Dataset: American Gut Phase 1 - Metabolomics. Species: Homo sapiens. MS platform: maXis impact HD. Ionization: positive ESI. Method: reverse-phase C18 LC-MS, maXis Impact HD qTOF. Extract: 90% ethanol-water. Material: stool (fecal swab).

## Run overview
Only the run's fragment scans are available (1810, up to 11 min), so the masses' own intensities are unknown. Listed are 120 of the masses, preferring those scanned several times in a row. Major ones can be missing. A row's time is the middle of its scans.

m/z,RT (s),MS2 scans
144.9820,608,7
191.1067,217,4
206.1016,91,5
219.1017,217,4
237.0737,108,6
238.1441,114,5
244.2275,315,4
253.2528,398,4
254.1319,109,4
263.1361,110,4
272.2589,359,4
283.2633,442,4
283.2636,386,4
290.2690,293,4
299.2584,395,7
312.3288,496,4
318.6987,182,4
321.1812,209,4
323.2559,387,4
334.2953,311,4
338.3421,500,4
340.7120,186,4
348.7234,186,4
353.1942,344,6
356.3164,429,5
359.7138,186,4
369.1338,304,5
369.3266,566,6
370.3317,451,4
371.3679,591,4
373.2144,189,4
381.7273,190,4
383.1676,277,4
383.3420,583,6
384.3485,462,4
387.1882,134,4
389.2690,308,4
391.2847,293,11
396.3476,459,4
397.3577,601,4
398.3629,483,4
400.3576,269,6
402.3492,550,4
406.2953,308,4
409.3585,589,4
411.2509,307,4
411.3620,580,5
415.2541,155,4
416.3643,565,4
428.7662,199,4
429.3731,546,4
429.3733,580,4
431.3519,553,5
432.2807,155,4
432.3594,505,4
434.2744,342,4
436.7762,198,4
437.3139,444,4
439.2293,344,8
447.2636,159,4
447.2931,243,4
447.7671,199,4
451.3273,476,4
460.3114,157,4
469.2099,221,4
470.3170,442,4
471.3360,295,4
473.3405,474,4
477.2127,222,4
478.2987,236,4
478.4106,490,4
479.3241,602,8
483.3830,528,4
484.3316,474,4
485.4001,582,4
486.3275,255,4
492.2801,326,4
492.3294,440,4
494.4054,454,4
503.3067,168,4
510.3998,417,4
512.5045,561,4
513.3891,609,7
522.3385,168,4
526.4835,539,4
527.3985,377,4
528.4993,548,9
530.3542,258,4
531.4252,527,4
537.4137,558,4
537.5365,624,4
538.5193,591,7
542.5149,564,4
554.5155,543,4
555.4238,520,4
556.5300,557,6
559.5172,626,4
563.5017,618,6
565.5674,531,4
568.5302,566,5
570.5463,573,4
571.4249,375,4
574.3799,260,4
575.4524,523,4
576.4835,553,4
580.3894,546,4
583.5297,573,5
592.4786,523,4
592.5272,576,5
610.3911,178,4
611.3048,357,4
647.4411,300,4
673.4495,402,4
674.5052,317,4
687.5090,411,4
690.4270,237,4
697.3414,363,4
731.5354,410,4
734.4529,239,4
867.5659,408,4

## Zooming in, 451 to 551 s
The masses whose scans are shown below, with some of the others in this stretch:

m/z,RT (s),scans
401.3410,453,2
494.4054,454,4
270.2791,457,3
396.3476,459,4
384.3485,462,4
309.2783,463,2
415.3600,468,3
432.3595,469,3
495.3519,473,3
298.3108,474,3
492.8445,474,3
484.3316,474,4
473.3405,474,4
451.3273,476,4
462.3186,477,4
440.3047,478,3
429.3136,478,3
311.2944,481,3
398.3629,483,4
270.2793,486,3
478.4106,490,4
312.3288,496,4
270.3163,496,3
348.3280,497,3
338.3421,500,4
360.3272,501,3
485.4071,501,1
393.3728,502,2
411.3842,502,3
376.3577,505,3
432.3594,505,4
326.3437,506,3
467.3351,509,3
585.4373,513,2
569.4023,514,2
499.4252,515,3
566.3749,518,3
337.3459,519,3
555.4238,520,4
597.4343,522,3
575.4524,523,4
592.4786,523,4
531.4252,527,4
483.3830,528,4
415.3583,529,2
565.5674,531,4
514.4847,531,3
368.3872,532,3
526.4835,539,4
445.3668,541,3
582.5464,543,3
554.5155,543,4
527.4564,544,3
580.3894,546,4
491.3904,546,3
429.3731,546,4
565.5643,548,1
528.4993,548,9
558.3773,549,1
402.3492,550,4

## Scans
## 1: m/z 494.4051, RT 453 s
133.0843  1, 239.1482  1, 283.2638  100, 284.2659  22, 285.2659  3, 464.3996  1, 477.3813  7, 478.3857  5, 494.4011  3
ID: Ion formula C26H56NO7+; adduct and structure open. Some main peaks are unassigned, so the spectrum may be mixed.

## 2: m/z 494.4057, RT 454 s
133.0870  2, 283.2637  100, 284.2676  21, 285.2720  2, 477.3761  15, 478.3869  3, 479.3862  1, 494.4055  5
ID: Ion formula C26H56NO7+; adduct and structure open. Some main peaks are unassigned, so the spectrum may be mixed.

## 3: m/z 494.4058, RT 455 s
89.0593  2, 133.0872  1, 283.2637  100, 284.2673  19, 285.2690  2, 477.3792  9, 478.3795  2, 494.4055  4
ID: Ion formula C26H56NO7+; adduct and structure open. Some main peaks are unassigned, so the spectrum may be mixed.

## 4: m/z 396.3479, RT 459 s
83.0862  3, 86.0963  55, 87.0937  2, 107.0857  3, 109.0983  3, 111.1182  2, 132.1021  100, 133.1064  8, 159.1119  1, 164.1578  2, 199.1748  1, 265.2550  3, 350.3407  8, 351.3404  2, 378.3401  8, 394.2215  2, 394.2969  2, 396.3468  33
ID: Likely formula C24H45NO3 ([M+H]+, ion C24H46NO3+).
Peaks: 86.0963 = C5H12N+; 132.1021 = C6H14NO2+; 350.3407 = C23H44NO+; 396.3468 = precursor

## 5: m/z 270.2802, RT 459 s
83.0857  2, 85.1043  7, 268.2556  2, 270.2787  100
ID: Best ion formula, uncertain: C17H36NO+.

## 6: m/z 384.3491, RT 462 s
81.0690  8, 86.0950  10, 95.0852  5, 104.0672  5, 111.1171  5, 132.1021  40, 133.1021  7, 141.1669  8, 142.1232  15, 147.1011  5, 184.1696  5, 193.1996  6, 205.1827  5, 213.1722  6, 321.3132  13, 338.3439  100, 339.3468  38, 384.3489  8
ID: Likely formula C23H45NO3 ([M+H]+, ion C23H46NO3+). This scan alone may not settle the call.
Peaks: 81.0690 = C6H9+; 95.0852 = C7H11+; 111.1171 = C8H15+; 132.1021 = C6H14NO2+; 133.1021 = C10H13+; 142.1232 = C8H16NO+; 147.1011 = C7H15O3+; 184.1696 = C11H22NO+; 338.3439 = C22H44NO+; 384.3489 = precursor

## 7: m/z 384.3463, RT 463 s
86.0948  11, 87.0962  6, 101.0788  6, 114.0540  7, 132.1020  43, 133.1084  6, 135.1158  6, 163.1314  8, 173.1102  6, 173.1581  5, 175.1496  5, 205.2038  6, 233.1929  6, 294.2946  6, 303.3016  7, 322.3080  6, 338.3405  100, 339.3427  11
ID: Likely formula C23H45NO3 ([M+H]+, ion C23H46NO3+).
Peaks: 114.0540 = C5H8NO2+; 132.1020 = C6H14NO2+; 338.3405 = C22H44NO+

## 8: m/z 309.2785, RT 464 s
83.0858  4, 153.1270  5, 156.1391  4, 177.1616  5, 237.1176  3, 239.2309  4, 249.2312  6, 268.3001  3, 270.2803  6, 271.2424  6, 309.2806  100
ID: Best ion formula, uncertain: C20H37O2+.

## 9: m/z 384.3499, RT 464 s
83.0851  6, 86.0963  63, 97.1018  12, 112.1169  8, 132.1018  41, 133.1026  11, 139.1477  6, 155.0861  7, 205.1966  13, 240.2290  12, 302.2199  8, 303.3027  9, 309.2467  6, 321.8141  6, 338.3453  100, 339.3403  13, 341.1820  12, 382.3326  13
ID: Neutral losses: CH2O2 to 338.3453. Low-mass fragments fit 155.0861 C12H11+, 139.1477 C10H19+, 97.1018 C7H13+, 86.0963 C5H12N+, 83.0851 C6H11+. No confident formula. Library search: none.

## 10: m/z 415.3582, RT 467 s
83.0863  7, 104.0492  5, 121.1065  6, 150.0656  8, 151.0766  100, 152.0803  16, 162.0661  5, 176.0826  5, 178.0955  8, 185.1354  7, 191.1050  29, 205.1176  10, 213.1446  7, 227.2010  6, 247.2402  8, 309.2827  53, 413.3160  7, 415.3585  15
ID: Best ion formula, uncertain: C28H47O2+.

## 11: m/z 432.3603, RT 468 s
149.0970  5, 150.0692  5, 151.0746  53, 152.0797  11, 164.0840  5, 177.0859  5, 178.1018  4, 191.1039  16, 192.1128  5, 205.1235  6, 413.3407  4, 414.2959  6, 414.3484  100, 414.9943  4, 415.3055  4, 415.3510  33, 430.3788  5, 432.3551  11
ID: Best ion formula, uncertain: C26H46N3O2+. This scan alone may not settle the call.
Peaks: 149.0970 = C10H13O+; 151.0746 = C9H11O2+; 192.1128 = C10H14N3O+; 205.1235 = C13H17O2+; 414.3484 = C26H44N3O+; 432.3551 = precursor

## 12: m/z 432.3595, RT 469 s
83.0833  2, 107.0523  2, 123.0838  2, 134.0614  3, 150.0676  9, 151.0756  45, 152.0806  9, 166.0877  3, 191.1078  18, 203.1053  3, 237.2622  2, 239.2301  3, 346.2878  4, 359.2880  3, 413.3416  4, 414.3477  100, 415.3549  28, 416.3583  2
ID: Best ion formula, uncertain: C26H46N3O2+. This scan alone may not settle the call.
Peaks: 151.0756 = C9H11O2+; 191.1078 = C12H15O2+; 414.3477 = C26H44N3O+; 415.3549 = C26H45N3O+•

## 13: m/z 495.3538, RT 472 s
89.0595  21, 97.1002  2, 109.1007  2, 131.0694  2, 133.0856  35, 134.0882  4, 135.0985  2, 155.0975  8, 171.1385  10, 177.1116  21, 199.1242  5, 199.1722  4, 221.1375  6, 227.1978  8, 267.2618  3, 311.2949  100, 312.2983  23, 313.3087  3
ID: Best ion formula, uncertain: C24H52N2O6P+. This scan alone may not settle the call.
Peaks: 171.1385 = C10H19O2+; 311.2949 = C20H39O2+

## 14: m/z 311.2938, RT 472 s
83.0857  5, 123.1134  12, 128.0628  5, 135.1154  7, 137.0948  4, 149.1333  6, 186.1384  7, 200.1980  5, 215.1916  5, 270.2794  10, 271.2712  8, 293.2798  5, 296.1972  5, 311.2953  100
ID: Best ion formula, uncertain: C20H39O2+.

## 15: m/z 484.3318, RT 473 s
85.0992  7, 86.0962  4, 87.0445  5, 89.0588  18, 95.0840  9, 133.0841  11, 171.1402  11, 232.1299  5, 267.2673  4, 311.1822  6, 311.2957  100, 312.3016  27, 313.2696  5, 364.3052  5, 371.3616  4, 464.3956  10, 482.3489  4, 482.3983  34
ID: Low-mass fragments fit 89.0588 C4H9O2+, 87.0445 C4H7O2+. No confident formula. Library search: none.

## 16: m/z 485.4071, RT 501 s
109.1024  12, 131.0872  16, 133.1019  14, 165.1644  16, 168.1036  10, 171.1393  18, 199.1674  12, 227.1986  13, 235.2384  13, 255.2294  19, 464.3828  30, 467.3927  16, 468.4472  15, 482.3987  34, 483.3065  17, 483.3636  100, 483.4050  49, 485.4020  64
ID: Low-mass fragments fit 165.1644 C12H21+, 133.1019 C10H13+. No confident formula. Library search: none.

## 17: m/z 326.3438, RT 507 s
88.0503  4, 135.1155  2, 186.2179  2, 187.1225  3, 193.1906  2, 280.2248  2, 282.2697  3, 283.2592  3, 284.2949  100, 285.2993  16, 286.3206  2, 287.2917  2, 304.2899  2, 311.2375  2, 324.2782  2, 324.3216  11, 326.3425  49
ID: Ion formula C21H44NO+; adduct and structure open. This scan alone may not settle the call.
Peaks: 284.2949 = C18H38NO+; 326.3425 = precursor
Candidates for C21H43NO [M+H]+, with the chance of each: N-propyloctadecanamide, CCCCCCCCCCCCCCCCCC(=O)NCCC (12%); something else (88%)

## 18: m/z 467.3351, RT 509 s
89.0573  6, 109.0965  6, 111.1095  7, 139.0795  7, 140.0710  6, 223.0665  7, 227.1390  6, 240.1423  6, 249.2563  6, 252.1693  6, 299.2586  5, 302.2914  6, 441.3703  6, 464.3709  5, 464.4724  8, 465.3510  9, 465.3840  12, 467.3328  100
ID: Best ion formula, uncertain: C25H48NaO6+. This ion alone may not settle the call.

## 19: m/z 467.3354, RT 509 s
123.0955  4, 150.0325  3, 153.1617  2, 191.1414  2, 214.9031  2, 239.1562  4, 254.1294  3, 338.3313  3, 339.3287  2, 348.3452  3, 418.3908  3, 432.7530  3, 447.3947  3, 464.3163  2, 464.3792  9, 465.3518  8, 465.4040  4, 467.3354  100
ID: Best ion formula, uncertain: C25H48NaO6+. This ion alone may not settle the call.

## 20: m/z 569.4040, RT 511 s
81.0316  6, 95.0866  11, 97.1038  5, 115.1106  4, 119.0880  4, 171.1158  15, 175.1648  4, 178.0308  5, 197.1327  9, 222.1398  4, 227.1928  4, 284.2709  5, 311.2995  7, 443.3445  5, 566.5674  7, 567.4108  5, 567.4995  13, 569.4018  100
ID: Best ion formula, uncertain: C30H58NaO8+. This scan alone may not settle the call.

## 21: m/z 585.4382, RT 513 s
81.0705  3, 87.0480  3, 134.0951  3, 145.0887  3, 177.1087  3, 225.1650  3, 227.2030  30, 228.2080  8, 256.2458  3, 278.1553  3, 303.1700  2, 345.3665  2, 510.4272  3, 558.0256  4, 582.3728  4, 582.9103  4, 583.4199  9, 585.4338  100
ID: Low-mass fragments fit 81.0705 C6H9+. No confident formula. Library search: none.

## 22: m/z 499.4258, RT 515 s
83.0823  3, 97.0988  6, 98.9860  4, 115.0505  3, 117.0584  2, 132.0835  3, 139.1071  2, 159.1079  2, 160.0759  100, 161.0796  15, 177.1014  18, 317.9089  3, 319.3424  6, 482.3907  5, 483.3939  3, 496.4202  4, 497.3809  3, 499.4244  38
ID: Likely N-behenoyl-5-hydroxytryptamide, CCCCCCCCCCCCCCCCCCCCCC(=O)NCCc1c[nH]c2ccc(O)cc12 or a close isomer (C32H54N2O2, [M+H]+). This scan alone may not settle the call.
Peaks: 160.0759 = C10H10NO+; 177.1014 = C10H13N2O+; 499.4244 = precursor
Candidates for C32H54N2O2 [M+H]+, with the chance of each: N-behenoyl-5-hydroxytryptamide, CCCCCCCCCCCCCCCCCCCCCC(=O)NCCc1c[nH]c2ccc(O)cc12 (38%); something else (62%)

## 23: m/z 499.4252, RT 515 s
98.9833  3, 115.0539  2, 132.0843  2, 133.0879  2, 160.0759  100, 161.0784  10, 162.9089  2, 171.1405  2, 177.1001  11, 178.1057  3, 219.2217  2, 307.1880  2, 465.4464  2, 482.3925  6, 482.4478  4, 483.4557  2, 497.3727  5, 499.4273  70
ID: Likely N-behenoyl-5-hydroxytryptamide, CCCCCCCCCCCCCCCCCCCCCC(=O)NCCc1c[nH]c2ccc(O)cc12 or a close isomer (C32H54N2O2, [M+H]+). This scan alone may not settle the call.
Peaks: 160.0759 = C10H10NO+; 499.4273 = precursor
Candidates for C32H54N2O2 [M+H]+, with the chance of each: N-behenoyl-5-hydroxytryptamide, CCCCCCCCCCCCCCCCCCCCCC(=O)NCCc1c[nH]c2ccc(O)cc12 (38%); CCCCCCCCCCCCCCCCCCCCCC(=O)NCCc1c[nH]c2cccc(O)c12 (in silico) (3%); something else (59%)

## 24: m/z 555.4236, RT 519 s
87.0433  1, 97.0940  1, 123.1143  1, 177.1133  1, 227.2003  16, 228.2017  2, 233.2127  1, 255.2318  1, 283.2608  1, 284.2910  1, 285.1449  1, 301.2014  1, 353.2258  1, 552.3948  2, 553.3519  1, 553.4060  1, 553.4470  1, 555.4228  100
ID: Best ion formula, uncertain: C30H60NaO7+.
Peaks: 87.0433 = C4H7O2+; 227.2003 = C14H27O2+; 255.2318 = C16H31O2+; 301.2014 = C16H29O5+; 555.4228 = precursor

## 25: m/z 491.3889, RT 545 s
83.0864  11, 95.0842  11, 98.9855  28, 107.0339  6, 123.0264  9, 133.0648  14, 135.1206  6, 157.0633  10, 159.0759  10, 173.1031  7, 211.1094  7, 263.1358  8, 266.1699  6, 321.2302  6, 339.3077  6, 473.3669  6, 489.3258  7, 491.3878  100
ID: Low-mass fragments fit 159.0759 C6H11N2O3+, 83.0864 C6H11+. No confident formula. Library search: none.

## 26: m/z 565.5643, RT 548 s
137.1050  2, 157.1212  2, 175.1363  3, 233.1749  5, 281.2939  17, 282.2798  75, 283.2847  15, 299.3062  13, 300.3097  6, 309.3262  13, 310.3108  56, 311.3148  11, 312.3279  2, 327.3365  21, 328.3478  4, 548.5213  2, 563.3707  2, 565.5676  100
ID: Likely N-[2-(hexadecanoylamino)ethyl]octadecanamide, CCCCCCCCCCCCCCCCCC(=O)NCCNC(=O)CCCCCCCCCCCCCCC or a close isomer (C36H72N2O2, [M+H]+).
Peaks: 281.2939 = C18H37N2+; 282.2798 = C18H36NO+; 299.3062 = C18H39N2O+; 309.3262 = C20H41N2+; 310.3108 = C20H40NO+; 327.3365 = C20H43N2O+; 565.5676 = precursor

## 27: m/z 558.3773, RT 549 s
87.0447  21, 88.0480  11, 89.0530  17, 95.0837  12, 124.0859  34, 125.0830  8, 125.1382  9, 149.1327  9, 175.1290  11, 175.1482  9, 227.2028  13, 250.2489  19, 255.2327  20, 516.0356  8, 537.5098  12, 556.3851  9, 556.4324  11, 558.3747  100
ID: Low-mass fragments fit 149.1327 C11H17+, 87.0447 C4H7O2+. No confident formula. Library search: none.

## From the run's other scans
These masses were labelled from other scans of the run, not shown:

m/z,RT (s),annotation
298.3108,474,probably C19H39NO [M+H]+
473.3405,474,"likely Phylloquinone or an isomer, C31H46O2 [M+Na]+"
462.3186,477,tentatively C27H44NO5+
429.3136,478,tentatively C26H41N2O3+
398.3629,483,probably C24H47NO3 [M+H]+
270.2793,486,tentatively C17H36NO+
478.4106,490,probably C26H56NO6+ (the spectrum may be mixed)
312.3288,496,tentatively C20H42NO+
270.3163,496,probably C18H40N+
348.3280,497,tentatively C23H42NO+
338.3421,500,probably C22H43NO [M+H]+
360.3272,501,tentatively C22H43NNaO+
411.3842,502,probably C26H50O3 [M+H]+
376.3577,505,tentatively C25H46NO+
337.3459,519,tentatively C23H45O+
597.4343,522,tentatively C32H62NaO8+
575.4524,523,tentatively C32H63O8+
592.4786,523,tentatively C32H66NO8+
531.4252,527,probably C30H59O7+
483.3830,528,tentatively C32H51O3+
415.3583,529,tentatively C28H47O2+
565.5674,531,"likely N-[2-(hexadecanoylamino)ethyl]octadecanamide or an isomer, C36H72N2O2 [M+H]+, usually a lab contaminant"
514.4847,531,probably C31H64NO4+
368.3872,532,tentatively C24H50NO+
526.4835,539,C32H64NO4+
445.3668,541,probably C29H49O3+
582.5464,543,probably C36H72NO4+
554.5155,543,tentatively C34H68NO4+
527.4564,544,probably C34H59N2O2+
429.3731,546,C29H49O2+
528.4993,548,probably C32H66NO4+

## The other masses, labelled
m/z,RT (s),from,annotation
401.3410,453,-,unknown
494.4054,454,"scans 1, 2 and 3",probably C26H56NO7+ (the spectrum may be mixed)
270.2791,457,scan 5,tentatively C17H36NO+
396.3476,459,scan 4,probably C24H45NO3 [M+H]+
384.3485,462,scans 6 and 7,probably C23H45NO3 [M+H]+
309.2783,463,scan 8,tentatively C20H37O2+
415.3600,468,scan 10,tentatively C28H47O2+
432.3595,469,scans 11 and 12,tentatively C26H46N3O2+
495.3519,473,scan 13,tentatively C24H52N2O6P+
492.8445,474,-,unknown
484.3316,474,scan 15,unknown
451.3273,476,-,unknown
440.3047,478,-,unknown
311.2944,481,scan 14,tentatively C20H39O2+
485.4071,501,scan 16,unknown
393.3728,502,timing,probably [M+H-H2O]+ of the molecule that gives 411.3842 (C26H50O3)
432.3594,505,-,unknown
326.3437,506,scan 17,probably C21H44NO+
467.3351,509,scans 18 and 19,tentatively C25H48NaO6+
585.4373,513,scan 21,unknown
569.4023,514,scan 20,tentatively C30H58NaO8+
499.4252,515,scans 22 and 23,"likely N-behenoyl-5-hydroxytryptamide or an isomer, C32H54N2O2 [M+H]+"
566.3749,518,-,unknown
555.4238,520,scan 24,tentatively C30H60NaO7+
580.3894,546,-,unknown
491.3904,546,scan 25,unknown
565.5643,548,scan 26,"likely N-[2-(hexadecanoylamino)ethyl]octadecanamide or an isomer, C36H72N2O2 [M+H]+, usually a lab contaminant"
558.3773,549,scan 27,unknown
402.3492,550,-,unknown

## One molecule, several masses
- At 502 s, 2 masses probably come from one molecule, C26H50O3: 411.3842 [M+H]+ and 393.3728 [M+H-H2O]+.